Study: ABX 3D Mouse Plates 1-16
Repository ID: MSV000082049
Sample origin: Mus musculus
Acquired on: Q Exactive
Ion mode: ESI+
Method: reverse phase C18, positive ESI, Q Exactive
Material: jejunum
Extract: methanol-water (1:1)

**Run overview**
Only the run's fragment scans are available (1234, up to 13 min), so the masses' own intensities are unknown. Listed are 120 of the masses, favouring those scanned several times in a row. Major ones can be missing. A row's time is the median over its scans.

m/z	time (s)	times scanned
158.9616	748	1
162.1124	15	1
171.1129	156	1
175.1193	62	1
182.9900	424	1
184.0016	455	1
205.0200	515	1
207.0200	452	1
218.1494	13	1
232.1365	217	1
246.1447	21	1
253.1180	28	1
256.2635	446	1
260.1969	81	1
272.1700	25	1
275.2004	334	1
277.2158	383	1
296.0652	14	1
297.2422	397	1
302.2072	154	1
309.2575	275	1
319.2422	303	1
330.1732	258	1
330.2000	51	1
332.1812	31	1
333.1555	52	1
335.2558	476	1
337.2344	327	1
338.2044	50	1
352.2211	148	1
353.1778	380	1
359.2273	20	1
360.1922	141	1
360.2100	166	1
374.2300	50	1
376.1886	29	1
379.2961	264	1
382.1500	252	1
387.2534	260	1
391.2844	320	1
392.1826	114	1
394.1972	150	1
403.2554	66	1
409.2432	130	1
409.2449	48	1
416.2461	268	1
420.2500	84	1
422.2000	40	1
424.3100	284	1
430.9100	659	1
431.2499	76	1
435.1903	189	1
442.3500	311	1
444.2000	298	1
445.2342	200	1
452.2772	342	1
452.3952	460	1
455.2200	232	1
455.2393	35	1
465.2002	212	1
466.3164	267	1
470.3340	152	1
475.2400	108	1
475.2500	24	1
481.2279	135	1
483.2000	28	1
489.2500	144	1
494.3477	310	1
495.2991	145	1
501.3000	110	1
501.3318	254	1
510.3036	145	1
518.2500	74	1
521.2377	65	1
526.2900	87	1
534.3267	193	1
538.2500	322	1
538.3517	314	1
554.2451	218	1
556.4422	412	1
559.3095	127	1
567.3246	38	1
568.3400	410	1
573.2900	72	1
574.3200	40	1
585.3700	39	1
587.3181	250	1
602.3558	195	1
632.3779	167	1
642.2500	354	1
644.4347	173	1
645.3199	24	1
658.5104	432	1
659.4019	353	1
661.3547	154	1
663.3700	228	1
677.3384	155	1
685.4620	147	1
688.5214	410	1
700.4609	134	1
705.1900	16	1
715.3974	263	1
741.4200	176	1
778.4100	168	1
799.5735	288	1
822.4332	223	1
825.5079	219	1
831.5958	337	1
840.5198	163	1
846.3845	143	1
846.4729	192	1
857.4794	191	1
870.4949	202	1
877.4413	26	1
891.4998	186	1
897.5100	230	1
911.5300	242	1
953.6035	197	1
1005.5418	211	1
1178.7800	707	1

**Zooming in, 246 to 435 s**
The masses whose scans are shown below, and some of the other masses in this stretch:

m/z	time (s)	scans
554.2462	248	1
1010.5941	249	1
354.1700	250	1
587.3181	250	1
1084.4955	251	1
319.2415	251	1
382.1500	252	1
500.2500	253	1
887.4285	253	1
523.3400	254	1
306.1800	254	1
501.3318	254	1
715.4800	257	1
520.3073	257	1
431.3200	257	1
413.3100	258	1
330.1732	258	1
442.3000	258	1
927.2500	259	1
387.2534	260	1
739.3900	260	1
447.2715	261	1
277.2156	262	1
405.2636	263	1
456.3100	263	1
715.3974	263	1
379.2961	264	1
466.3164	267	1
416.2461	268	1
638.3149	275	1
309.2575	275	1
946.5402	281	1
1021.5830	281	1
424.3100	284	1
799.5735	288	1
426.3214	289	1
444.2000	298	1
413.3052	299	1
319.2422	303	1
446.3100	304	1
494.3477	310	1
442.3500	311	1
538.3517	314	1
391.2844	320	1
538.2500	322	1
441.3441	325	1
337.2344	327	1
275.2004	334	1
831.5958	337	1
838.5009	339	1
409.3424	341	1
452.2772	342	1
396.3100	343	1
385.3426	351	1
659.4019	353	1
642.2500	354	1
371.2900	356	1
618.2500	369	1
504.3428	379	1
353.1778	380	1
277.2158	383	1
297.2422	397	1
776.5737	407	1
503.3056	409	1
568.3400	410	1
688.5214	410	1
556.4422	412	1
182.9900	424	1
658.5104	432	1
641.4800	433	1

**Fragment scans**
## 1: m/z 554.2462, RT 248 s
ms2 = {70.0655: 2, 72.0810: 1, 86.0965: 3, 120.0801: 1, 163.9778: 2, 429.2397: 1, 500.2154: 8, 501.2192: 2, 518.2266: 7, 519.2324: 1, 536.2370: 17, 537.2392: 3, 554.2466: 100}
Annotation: Precursor loses H2O to 536.2370, 2 H2O to 518.2266, 3 H2O to 500.2154. Small ions: 86.0965 C5H12N+, 70.0655 C4H8N+. No formula scored well. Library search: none.

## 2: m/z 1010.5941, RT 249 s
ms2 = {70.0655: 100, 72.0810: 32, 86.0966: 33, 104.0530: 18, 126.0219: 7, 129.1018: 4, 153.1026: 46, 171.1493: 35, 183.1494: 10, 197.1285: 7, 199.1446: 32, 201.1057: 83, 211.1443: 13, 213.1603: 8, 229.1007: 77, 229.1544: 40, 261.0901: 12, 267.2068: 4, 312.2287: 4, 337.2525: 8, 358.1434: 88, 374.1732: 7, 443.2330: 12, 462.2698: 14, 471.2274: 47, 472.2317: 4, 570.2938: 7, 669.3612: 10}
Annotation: Small ions: 171.1493 C9H19N2O+, 153.1026 C8H13N2O+, 86.0966 C5H12N+, 72.0810 C4H10N+, 70.0655 C4H8N+. No formula scored well. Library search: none.

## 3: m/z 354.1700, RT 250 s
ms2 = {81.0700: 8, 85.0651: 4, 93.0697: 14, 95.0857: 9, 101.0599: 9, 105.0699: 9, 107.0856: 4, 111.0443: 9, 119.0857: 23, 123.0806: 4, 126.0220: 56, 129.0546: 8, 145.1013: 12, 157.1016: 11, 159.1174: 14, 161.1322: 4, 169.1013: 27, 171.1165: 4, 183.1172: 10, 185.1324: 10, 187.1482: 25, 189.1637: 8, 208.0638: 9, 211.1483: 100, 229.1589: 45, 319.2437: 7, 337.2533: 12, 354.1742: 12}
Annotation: Small ions: 169.1013 C13H13+, 159.1174 C12H15+, 157.1016 C12H13+, 145.1013 C11H13+, 129.0546 C6H9O3+, 119.0857 C9H11+, 111.0443 C6H7O2+, 105.0699 C8H9+, 101.0599 C5H9O2+, 95.0857 C7H11+, 93.0697 C7H9+, 81.0700 C6H9+. No formula scored well. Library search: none.

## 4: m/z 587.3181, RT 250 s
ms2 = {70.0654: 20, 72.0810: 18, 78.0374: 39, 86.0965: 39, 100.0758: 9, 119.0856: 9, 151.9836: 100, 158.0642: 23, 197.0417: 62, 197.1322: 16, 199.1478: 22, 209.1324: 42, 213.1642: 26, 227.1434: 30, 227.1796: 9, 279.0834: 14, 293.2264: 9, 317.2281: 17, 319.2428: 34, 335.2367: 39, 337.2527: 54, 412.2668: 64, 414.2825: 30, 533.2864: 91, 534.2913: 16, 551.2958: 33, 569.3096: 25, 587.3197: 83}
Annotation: Precursor loses H2O to 569.3096, 2 H2O to 551.2958, 3 H2O to 533.2864. Ranked ion formulas (unconfirmed): C29H51N2O6S2+, score 0.55. The first would be C29H50N2O6S2 as [M+H]+. Assuming C29H51N2O6S2+: fragments: 569.3096 C29H49N2O5S2+, 551.2958 C29H47N2O4S2+, 533.2864 C29H45N2O3S2+, 414.2825 C26H40NOS+, 412.2668 C26H38NOS+, 337.2527 C16H37N2O3S+, 335.2367 C16H35N2O3S+, 317.2281 C24H29+, 227.1796 C17H23+, 227.1434 C16H19O+, 213.1642 C16H21+, 199.1478 C15H19+, 197.1322 C15H17+, 158.0642 C7H12NOS+, 151.9836 C3H6NO2S2+, 119.0856 C9H11+, 100.0758 C5H10NO+, 86.0965 C5H12N+, 78.0374 C2H8NS+, 72.0810 C4H10N+, 70.0654 C4H8N+. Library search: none.

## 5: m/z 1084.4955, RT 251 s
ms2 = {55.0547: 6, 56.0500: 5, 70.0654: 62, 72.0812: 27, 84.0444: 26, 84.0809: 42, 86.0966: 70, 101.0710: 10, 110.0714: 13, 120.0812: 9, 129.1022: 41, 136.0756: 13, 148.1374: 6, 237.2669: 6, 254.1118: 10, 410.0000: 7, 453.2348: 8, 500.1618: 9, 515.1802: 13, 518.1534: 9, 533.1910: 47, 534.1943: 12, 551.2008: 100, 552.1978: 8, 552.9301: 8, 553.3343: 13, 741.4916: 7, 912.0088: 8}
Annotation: Small ions: 120.0812 C8H10N+, 110.0714 C5H8N3+, 101.0710 C4H9N2O+, 86.0966 C5H12N+, 84.0809 C5H10N+, 84.0444 C4H6NO+, 72.0812 C4H10N+, 70.0654 C4H8N+, 56.0500 C3H6N+, 55.0547 C4H7+. No formula scored well. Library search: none.

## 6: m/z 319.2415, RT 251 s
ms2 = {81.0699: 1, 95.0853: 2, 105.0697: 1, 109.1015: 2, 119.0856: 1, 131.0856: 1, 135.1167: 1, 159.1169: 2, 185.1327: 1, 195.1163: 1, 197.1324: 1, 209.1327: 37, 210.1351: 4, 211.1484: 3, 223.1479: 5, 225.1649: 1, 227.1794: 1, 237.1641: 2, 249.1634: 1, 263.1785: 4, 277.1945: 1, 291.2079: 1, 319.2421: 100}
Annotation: Ion formula probably C24H31+. A better scan would help confirm this. Estimated probability 0.74.
Assigned peaks:
- 95.0853 C7H11+
- 109.1015 C8H13+
- 159.1169 C12H15+ loss of C12H16
- 209.1327 C16H17+ loss of C8H14
- 211.1484 C16H19+ loss of C8H12
- 223.1479 C17H19+ loss of C7H12
- 237.1641 C18H21+ loss of C6H10
- 263.1785 C20H23+ loss of C4H8
- 319.2421 precursor

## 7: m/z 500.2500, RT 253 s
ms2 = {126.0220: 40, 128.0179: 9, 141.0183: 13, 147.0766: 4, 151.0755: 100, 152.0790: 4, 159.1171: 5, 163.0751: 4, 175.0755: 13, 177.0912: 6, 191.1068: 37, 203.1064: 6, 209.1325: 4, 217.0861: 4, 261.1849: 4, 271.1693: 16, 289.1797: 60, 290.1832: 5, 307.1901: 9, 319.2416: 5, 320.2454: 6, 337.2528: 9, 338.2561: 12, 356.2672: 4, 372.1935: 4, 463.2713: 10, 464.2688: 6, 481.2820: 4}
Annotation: Ion C24H38NO10+, likely [M+NH4]+ of C24H34O10; structure open. Estimated probability 0.71.
Assigned peaks:
- 141.0183 C6H5O4+
- 151.0755 C9H11O2+
- 159.1171 C12H15+
- 163.0751 C10H11O2+
- 175.0755 C11H11O2+
- 177.0912 C11H13O2+
- 191.1068 C12H15O2+
- 203.1064 C13H15O2+
- 209.1325 C16H17+
- 261.1849 C17H25O2+
- 271.1693 C18H23O2+
- 289.1797 C18H25O3+
- 307.1901 C18H27O4+ loss of C6H11NO6

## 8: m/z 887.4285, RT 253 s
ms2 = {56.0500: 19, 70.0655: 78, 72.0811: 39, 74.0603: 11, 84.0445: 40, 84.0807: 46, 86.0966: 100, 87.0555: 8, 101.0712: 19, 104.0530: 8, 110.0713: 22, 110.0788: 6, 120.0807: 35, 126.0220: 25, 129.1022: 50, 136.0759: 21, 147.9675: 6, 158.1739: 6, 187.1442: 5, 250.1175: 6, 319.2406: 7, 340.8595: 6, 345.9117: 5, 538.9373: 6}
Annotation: Small ions: 136.0759 C8H10NO+, 120.0807 C8H10N+, 110.0713 C5H8N3+, 101.0712 C4H9N2O+, 87.0555 C3H7N2O+, 86.0966 C5H12N+, 84.0807 C5H10N+, 84.0445 C4H6NO+, 74.0603 C3H8NO+, 72.0811 C4H10N+, 70.0655 C4H8N+, 56.0500 C3H6N+. No formula scored well. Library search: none.

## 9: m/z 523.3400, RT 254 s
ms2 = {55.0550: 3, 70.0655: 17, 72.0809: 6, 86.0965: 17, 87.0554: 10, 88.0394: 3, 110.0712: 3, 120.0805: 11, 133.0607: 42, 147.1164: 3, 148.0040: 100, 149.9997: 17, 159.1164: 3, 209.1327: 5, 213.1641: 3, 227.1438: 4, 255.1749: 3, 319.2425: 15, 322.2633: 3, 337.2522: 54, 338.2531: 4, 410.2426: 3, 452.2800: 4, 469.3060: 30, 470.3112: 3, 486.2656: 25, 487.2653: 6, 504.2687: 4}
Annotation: [M+H]+ of C28H46N2O7; probably Asn-CA, CC(CCC(=O)NC(CC(N)=O)C(=O)O)C1CCC2C3C(O)CC4CC(O)CCC4(C)C3CC(O)C12C or a near isomer. Estimated probability 0.86.
Candidates for C28H46N2O7 [M+H]+, with the chance of each:
- Asn-CA, CC(CCC(=O)NC(CC(N)=O)C(=O)O)C1CCC2C3C(O)CC4CC(O)CCC4(C)C3CC(O)C12C: 0.24
- something else: 0.76
Assigned peaks:
- 70.0655 C4H8N+
- 72.0809 C4H10N+
- 86.0965 C5H12N+
- 87.0554 C3H7N2O+
- 120.0805 C8H10N+
- 133.0607 C4H9N2O3+
- 209.1327 C16H17+
- 227.1438 C16H19O+
- 469.3060 C28H41N2O4+ loss of 3 H2O

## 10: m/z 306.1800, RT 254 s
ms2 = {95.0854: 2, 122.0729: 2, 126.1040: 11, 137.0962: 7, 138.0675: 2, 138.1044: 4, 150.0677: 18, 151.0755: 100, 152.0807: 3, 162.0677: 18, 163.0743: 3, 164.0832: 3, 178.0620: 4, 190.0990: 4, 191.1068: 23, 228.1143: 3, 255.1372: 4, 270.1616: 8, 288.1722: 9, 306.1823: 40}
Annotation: Ranked ion formulas (unconfirmed): C16H24N3O3+, score 0.76. The first would be C16H23N3O3 as [M+H]+. Assuming C16H24N3O3+: fragment formulas: 288.1722 C16H22N3O2+, 270.1616 C16H20N3O+, 191.1068 C12H15O2+, 151.0755 C9H11O2+, 137.0962 C9H13O+. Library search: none.

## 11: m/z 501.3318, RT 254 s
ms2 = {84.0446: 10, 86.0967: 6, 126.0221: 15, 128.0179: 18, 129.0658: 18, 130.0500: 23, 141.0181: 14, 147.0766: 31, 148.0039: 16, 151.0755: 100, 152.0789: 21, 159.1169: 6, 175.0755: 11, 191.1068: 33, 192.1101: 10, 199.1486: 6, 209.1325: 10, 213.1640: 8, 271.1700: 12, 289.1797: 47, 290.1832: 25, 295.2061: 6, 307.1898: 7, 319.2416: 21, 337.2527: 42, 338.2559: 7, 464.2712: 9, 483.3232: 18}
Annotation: [M+H-2H2O]+ of C29H48N2O7; probably Gln-CA, CC(CCC(=O)NC(CCC(N)=O)C(=O)O)C1CCC2C3C(O)CC4CC(O)CCC4(C)C3CC(O)C12C or a near isomer. A better scan would help confirm this. Estimated probability 0.76.
Candidates for C29H48N2O7 [M+H-2H2O]+, with the chance of each:
- Gln-CA, CC(CCC(=O)NC(CCC(N)=O)C(=O)O)C1CCC2C3C(O)CC4CC(O)CCC4(C)C3CC(O)C12C: 0.42
- something else: 0.58
Assigned peaks:
- 84.0446 C4H6NO+
- 86.0967 C5H12N+
- 129.0658 C5H9N2O2+
- 130.0500 C5H8NO3+
- 141.0181 C6H5O4+
- 147.0766 C5H11N2O3+
- 151.0755 C9H11O2+
- 159.1169 C12H15+
- 175.0755 C11H11O2+
- 191.1068 C12H15O2+
- 199.1486 C15H19+
- 209.1325 C16H17+
- 213.1640 C16H21+
- 271.1700 C18H23O2+
- 289.1797 C18H25O3+
- 295.2061 C21H27O+
- 307.1898 C18H27O4+ loss of C11H18N2O
- 319.2416 C24H31+ loss of C5H14N2O5
- 337.2527 C24H33O+ loss of C5H12N2O4
- 483.3232 C29H43N2O4+ loss of H2O

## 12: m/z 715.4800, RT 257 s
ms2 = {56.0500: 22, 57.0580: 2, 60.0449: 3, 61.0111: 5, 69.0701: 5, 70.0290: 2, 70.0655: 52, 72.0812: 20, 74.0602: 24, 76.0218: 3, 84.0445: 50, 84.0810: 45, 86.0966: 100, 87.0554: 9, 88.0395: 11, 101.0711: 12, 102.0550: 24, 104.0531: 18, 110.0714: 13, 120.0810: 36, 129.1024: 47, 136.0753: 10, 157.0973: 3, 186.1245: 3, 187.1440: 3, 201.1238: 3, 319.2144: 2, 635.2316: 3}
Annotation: Small ions: 120.0810 C8H10N+, 110.0714 C5H8N3+, 102.0550 C4H8NO2+, 101.0711 C4H9N2O+, 88.0395 C3H6NO2+, 87.0554 C3H7N2O+, 86.0966 C5H12N+, 84.0810 C5H10N+, 84.0445 C4H6NO+, 74.0602 C3H8NO+, 72.0812 C4H10N+, 70.0655 C4H8N+, 56.0500 C3H6N+. No formula scored well. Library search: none.

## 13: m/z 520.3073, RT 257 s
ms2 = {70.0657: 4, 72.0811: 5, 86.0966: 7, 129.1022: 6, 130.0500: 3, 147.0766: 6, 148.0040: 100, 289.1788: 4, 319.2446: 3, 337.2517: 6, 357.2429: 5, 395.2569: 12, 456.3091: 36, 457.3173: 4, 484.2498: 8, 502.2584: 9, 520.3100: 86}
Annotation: Ion C27H47NNaO5S+, likely [M+Na]+ of C27H47NO5S; structure open. Estimated probability 0.80.
Candidates for C27H47NO5S [M+Na]+, with the chance of each:
- CC1CCC2(C)C(C1)CC(O)C1C2CCC2(C)C(C(C)CCC(=O)NCCS(=O)(=O)O)CCC12: 0.08
- CC(CCC(=O)NCCS(=O)(=O)O)C1CCC2C1(C)CCC1C3(C)CCCCC3CC(O)C12C: 0.07
- COC1CCC2(C)C(CCC3C2CCC2(C)C(C(C)CCC(=O)NCCS(=O)(=O)O)CCC32)C1 (in silico): 0.07
- CC(CCCC(=O)NCCS(=O)(=O)O)C1CCC2C3CCC4CC(O)CCC4(C)C3CCC12C (in silico): 0.04
- CC(CC(C)C1CCC2C3CCC4CC(O)CCC4(C)C3CCC12C)C(=O)NCCS(=O)(=O)O: 0.04
- something else: 0.70
Assigned peaks:
- 72.0811 C4H10N+
- 86.0966 C5H12N+
- 357.2429 C18H38NaO3S+ loss of C9H9NO2
- 456.3091 C26H43NNaO4+ loss of CH4OS
- 520.3100 precursor

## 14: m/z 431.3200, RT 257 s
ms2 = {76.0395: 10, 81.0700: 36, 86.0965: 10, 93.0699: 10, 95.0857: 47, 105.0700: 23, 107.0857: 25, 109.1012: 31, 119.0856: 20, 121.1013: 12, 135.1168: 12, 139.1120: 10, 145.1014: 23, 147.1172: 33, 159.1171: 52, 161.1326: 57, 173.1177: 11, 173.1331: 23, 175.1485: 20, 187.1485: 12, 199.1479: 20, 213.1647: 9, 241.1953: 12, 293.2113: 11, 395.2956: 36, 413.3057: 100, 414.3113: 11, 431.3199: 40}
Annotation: Small ions: 173.1331 C13H17+, 173.1177 C9H17O3+, 161.1326 C12H17+, 159.1171 C12H15+, 147.1172 C11H15+, 145.1014 C11H13+, 139.1120 C9H15O+, 135.1168 C10H15+, 121.1013 C9H13+, 119.0856 C9H11+, 109.1012 C8H13+, 107.0857 C8H11+, 105.0700 C8H9+, 95.0857 C7H11+, 93.0699 C7H9+, 86.0965 C5H12N+, 81.0700 C6H9+, 76.0395 C2H6NO2+. No formula scored well. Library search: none.

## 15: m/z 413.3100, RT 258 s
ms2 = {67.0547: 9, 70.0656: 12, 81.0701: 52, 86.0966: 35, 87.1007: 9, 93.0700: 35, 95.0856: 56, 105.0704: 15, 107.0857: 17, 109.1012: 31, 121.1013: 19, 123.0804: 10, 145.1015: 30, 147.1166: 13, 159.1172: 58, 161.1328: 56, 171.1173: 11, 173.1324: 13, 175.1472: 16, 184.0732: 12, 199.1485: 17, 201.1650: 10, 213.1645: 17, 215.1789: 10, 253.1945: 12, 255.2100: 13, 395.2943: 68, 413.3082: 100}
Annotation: Small ions: 173.1324 C13H17+, 171.1173 C13H15+, 161.1328 C12H17+, 159.1172 C12H15+, 147.1166 C11H15+, 145.1015 C11H13+, 123.0804 C8H11O+, 121.1013 C9H13+, 109.1012 C8H13+, 107.0857 C8H11+, 105.0704 C8H9+, 95.0856 C7H11+, 93.0700 C7H9+, 86.0966 C5H12N+, 81.0701 C6H9+, 70.0656 C4H8N+, 67.0547 C5H7+. No formula scored well. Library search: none.

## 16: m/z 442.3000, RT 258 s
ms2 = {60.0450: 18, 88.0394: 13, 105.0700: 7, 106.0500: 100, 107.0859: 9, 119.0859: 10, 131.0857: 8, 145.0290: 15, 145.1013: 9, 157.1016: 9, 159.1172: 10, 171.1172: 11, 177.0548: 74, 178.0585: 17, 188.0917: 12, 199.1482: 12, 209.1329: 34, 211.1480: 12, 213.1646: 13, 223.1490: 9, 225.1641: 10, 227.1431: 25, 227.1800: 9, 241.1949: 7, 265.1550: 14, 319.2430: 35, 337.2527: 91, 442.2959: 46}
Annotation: Ion formula probably C20H44NO9+. This spectrum alone may not be enough to confirm it. Estimated probability 0.50.
Assigned peaks:
- 105.0700 C8H9+
- 107.0859 C8H11+
- 119.0859 C9H11+
- 131.0857 C10H11+
- 145.0290 C9H5O2+
- 145.1013 C11H13+
- 157.1016 C12H13+
- 159.1172 C12H15+
- 171.1172 C13H15+
- 177.0548 C10H9O3+
- 188.0917 C8H14NO4+
- 199.1482 C15H19+
- 209.1329 C16H17+
- 211.1480 C16H19+
- 213.1646 C16H21+
- 223.1490 C17H19+
- 225.1641 C17H21+
- 227.1431 C16H19O+
- 227.1800 C17H23+
- 241.1949 C18H25+

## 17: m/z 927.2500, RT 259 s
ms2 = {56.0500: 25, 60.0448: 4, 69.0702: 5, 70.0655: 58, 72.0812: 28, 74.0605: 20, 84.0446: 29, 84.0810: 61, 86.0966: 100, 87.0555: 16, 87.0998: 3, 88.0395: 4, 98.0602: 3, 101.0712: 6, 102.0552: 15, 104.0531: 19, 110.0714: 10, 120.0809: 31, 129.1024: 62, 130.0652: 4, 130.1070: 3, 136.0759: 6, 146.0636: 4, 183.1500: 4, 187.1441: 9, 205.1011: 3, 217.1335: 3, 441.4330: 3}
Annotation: Small ions: 136.0759 C8H10NO+, 120.0809 C8H10N+, 110.0714 C5H8N3+, 102.0552 C4H8NO2+, 101.0712 C4H9N2O+, 87.0555 C3H7N2O+, 86.0966 C5H12N+, 84.0810 C5H10N+, 84.0446 C4H6NO+, 74.0605 C3H8NO+, 72.0812 C4H10N+, 70.0655 C4H8N+, 56.0500 C3H6N+. No formula scored well. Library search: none.

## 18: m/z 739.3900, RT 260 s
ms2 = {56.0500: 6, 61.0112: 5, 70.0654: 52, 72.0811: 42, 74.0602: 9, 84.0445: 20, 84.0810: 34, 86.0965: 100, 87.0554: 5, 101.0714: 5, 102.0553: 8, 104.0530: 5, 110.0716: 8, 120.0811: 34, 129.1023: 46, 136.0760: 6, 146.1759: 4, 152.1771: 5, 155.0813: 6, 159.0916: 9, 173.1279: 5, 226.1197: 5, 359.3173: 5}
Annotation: Small ions: 159.0916 C10H11N2+, 136.0760 C8H10NO+, 120.0811 C8H10N+, 110.0716 C5H8N3+, 102.0553 C4H8NO2+, 101.0714 C4H9N2O+, 86.0965 C5H12N+, 84.0810 C5H10N+, 84.0445 C4H6NO+, 74.0602 C3H8NO+, 72.0811 C4H10N+, 70.0654 C4H8N+, 56.0500 C3H6N+. No formula scored well. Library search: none.

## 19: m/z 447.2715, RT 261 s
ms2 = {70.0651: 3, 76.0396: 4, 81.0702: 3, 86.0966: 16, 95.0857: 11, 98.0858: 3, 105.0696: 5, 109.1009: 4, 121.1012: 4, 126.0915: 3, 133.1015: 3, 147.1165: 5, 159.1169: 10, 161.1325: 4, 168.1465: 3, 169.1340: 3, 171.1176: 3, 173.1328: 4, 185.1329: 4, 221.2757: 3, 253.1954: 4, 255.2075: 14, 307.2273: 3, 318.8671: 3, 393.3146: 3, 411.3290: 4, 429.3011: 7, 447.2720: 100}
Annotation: Small ions: 173.1328 C13H17+, 171.1176 C13H15+, 169.1340 C9H17N2O+, 161.1325 C12H17+, 159.1169 C12H15+, 147.1165 C11H15+, 133.1015 C10H13+, 126.0915 C7H12NO+, 121.1012 C9H13+, 109.1009 C8H13+, 105.0696 C8H9+, 95.0857 C7H11+, 86.0966 C5H12N+, 81.0702 C6H9+, 76.0396 C2H6NO2+, 70.0651 C4H8N+. No formula scored well. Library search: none.

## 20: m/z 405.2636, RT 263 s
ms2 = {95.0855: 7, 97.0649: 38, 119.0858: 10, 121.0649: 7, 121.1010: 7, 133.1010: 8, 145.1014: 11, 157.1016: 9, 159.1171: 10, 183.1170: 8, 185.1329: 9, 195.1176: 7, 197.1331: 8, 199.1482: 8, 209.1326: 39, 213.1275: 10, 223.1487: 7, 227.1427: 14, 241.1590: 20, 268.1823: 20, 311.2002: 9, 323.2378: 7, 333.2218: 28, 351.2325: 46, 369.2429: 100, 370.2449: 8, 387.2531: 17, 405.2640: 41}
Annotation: Tentatively 7alpha,12alpha-dihydroxy-3-oxochol-4-en-24-oate, CC(CCC(=O)O)C1CCC2C3C(O)CC4=CC(=O)CCC4(C)C3CC(O)C12C or a related isomer (C24H36O5, [M+H]+). Estimated probability 0.51.
Candidates for C24H36O5 [M+H]+, with the chance of each:
- 7alpha,12alpha-dihydroxy-3-oxochol-4-en-24-oate, CC(CCC(=O)O)C1CCC2C3C(O)CC4=CC(=O)CCC4(C)C3CC(O)C12C: 0.36
- 3alpha,12alpha-Dihydroxy-6-oxo-5beta-chol-7-en-24-oic Acid, CC(CCC(=O)O)C1CCC2C3=CC(=O)C4CC(O)CCC4(C)C3CC(O)C21C: 0.12
- something else: 0.52
Assigned peaks:
- 95.0855 C7H11+
- 97.0649 C6H9O+
- 119.0858 C9H11+
- 121.0649 C8H9O+
- 121.1010 C9H13+
- 133.1010 C10H13+
- 145.1014 C11H13+
- 157.1016 C12H13+
- 159.1171 C12H15+
- 183.1170 C14H15+
- 185.1329 C14H17+
- 195.1176 C15H15+
- 197.1331 C15H17+
- 199.1482 C15H19+
- 209.1326 C16H17+
- 213.1275 C15H17O+ loss of C9H20O4
- 227.1427 C16H19O+ loss of C8H18O4
- 241.1590 C17H21O+ loss of C7H16O4
- 268.1823 C19H24O+•
- 311.2002 C21H27O2+
- 323.2378 C23H31O+
- 333.2218 C24H29O+
- 351.2325 C24H31O2+ loss of 3 H2O
- 369.2429 C24H33O3+ loss of 2 H2O
- 387.2531 C24H35O4+ loss of H2O
- 405.2640 precursor

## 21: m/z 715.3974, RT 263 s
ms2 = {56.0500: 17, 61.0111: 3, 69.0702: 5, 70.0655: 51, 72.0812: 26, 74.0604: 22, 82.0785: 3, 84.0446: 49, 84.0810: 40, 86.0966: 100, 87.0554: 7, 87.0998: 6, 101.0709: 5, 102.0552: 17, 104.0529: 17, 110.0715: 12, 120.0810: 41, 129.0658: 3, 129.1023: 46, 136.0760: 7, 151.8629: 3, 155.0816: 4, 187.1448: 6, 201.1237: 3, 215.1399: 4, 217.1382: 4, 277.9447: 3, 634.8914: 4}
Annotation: Small ions: 136.0760 C8H10NO+, 120.0810 C8H10N+, 110.0715 C5H8N3+, 102.0552 C4H8NO2+, 87.0554 C3H7N2O+, 86.0966 C5H12N+, 84.0810 C5H10N+, 84.0446 C4H6NO+, 74.0604 C3H8NO+, 72.0812 C4H10N+, 70.0655 C4H8N+, 69.0702 C5H9+, 56.0500 C3H6N+. No formula scored well. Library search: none.

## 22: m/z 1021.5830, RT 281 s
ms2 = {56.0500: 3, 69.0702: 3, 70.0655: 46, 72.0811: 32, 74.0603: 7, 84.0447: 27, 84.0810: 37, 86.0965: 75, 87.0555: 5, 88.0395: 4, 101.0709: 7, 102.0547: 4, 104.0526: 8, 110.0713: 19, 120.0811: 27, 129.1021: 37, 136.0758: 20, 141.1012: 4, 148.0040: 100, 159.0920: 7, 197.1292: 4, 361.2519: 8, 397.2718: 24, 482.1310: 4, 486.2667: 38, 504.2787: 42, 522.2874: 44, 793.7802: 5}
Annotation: Ion formula C52H90N2NaO12S2+; adduct and structure open. Estimated probability 0.94.
Assigned peaks:
- 70.0655 C4H8N+
- 72.0811 C4H10N+
- 74.0603 C3H8NO+
- 84.0447 C4H6NO+
- 84.0810 C5H10N+
- 86.0965 C5H12N+
- 87.0555 C3H7N2O+
- 88.0395 C3H6NO2+
- 101.0709 C4H9N2O+
- 104.0526 C4H10NS+
- 120.0811 C8H10N+
- 136.0758 C8H10NO+
- 159.0920 C10H11N2+
- 197.1292 C10H17N2O2+

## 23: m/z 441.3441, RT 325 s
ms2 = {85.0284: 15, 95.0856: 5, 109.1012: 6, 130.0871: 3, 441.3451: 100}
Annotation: Ion formula C26H46N2NaO2+; adduct and structure open. Another ion of the same compound would help confirm this. Estimated probability 0.93.
Assigned peaks:
- 85.0284 C4H5O2+
- 95.0856 C7H11+
- 109.1012 C8H13+
- 130.0871 C6H12NO2+
- 441.3451 precursor

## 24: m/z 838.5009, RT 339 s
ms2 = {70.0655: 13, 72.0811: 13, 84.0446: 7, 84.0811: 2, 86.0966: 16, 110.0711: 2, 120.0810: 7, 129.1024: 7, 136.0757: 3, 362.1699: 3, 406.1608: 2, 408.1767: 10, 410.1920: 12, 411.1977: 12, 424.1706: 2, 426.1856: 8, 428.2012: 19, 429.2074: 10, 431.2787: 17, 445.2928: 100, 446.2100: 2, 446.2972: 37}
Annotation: Small ions: 120.0810 C8H10N+, 86.0966 C5H12N+, 84.0446 C4H6NO+, 72.0811 C4H10N+, 70.0655 C4H8N+. No formula scored well. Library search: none.

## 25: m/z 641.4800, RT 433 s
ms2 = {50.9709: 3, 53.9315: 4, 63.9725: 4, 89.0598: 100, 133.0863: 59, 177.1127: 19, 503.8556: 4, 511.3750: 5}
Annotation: Ion C33H69O11+, likely [M+H]+ of C33H68O11; structure open. Estimated probability 0.95.
Assigned peaks:
- 89.0598 C4H9O2+
- 133.0863 C6H13O3+
- 177.1127 C8H17O4+

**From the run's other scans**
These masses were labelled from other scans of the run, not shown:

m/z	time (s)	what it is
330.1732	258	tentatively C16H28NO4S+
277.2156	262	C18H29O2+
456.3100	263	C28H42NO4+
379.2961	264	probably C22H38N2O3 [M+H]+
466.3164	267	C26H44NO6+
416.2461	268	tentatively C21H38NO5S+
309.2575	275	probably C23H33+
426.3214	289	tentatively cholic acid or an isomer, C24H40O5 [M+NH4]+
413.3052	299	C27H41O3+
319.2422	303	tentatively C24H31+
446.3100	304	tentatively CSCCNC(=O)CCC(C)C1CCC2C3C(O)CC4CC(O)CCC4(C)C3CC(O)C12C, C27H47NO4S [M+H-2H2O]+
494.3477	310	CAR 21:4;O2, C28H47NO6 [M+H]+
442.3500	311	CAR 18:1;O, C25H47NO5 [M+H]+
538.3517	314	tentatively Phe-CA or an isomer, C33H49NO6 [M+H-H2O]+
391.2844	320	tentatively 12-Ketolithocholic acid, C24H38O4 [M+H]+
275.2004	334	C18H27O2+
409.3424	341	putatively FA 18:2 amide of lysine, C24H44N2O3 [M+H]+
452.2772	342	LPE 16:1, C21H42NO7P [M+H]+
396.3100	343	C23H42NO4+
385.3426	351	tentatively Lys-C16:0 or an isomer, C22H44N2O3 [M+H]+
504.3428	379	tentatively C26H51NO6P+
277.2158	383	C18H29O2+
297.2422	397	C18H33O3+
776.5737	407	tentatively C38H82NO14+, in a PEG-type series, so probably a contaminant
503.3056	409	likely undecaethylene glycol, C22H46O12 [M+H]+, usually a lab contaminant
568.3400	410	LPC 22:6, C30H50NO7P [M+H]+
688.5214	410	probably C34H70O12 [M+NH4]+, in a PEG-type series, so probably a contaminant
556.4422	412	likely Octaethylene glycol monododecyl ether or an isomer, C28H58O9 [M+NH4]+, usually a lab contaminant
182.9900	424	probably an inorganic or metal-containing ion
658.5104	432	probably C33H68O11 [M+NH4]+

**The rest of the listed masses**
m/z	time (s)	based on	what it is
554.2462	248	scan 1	unknown
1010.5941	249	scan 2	unknown
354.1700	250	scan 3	unknown
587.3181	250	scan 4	unknown
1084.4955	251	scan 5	unknown
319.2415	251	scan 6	tentatively C24H31+
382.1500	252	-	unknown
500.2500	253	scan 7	probably C24H34O10 [M+NH4]+
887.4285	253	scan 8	unknown
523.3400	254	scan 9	likely Asn-CA or an isomer, C28H46N2O7 [M+H]+
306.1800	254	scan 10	unknown
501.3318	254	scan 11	likely Gln-CA or an isomer, C29H48N2O7 [M+H-2H2O]+
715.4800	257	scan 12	unknown
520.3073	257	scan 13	probably C27H47NO5S [M+Na]+
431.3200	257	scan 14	unknown
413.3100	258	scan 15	unknown
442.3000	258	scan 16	tentatively C20H44NO9+
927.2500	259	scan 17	unknown
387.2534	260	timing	probably [M+H-H2O]+ of the molecule that gives 405.2636 (C24H36O5)
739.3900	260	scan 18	unknown
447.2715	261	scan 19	unknown
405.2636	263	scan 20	tentatively 7alpha,12alpha-dihydroxy-3-oxochol-4-en-24-oate or an isomer, C24H36O5 [M+H]+
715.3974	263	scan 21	unknown
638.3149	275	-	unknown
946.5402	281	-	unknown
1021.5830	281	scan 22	C52H90N2NaO12S2+
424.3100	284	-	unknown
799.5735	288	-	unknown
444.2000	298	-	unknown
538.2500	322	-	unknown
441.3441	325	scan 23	probably C26H46N2NaO2+
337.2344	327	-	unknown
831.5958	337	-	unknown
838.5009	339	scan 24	unknown
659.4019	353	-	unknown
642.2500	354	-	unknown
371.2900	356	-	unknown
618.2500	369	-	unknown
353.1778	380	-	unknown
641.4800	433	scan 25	probably C33H68O11 [M+H]+

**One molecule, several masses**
- At 263 s, 2 masses probably come from one molecule, tentatively 7alpha,12alpha-dihydroxy-3-oxochol-4-en-24-oate or an isomer (C24H36O5): 405.2636 [M+H]+ and 387.2534 [M+H-H2O]+.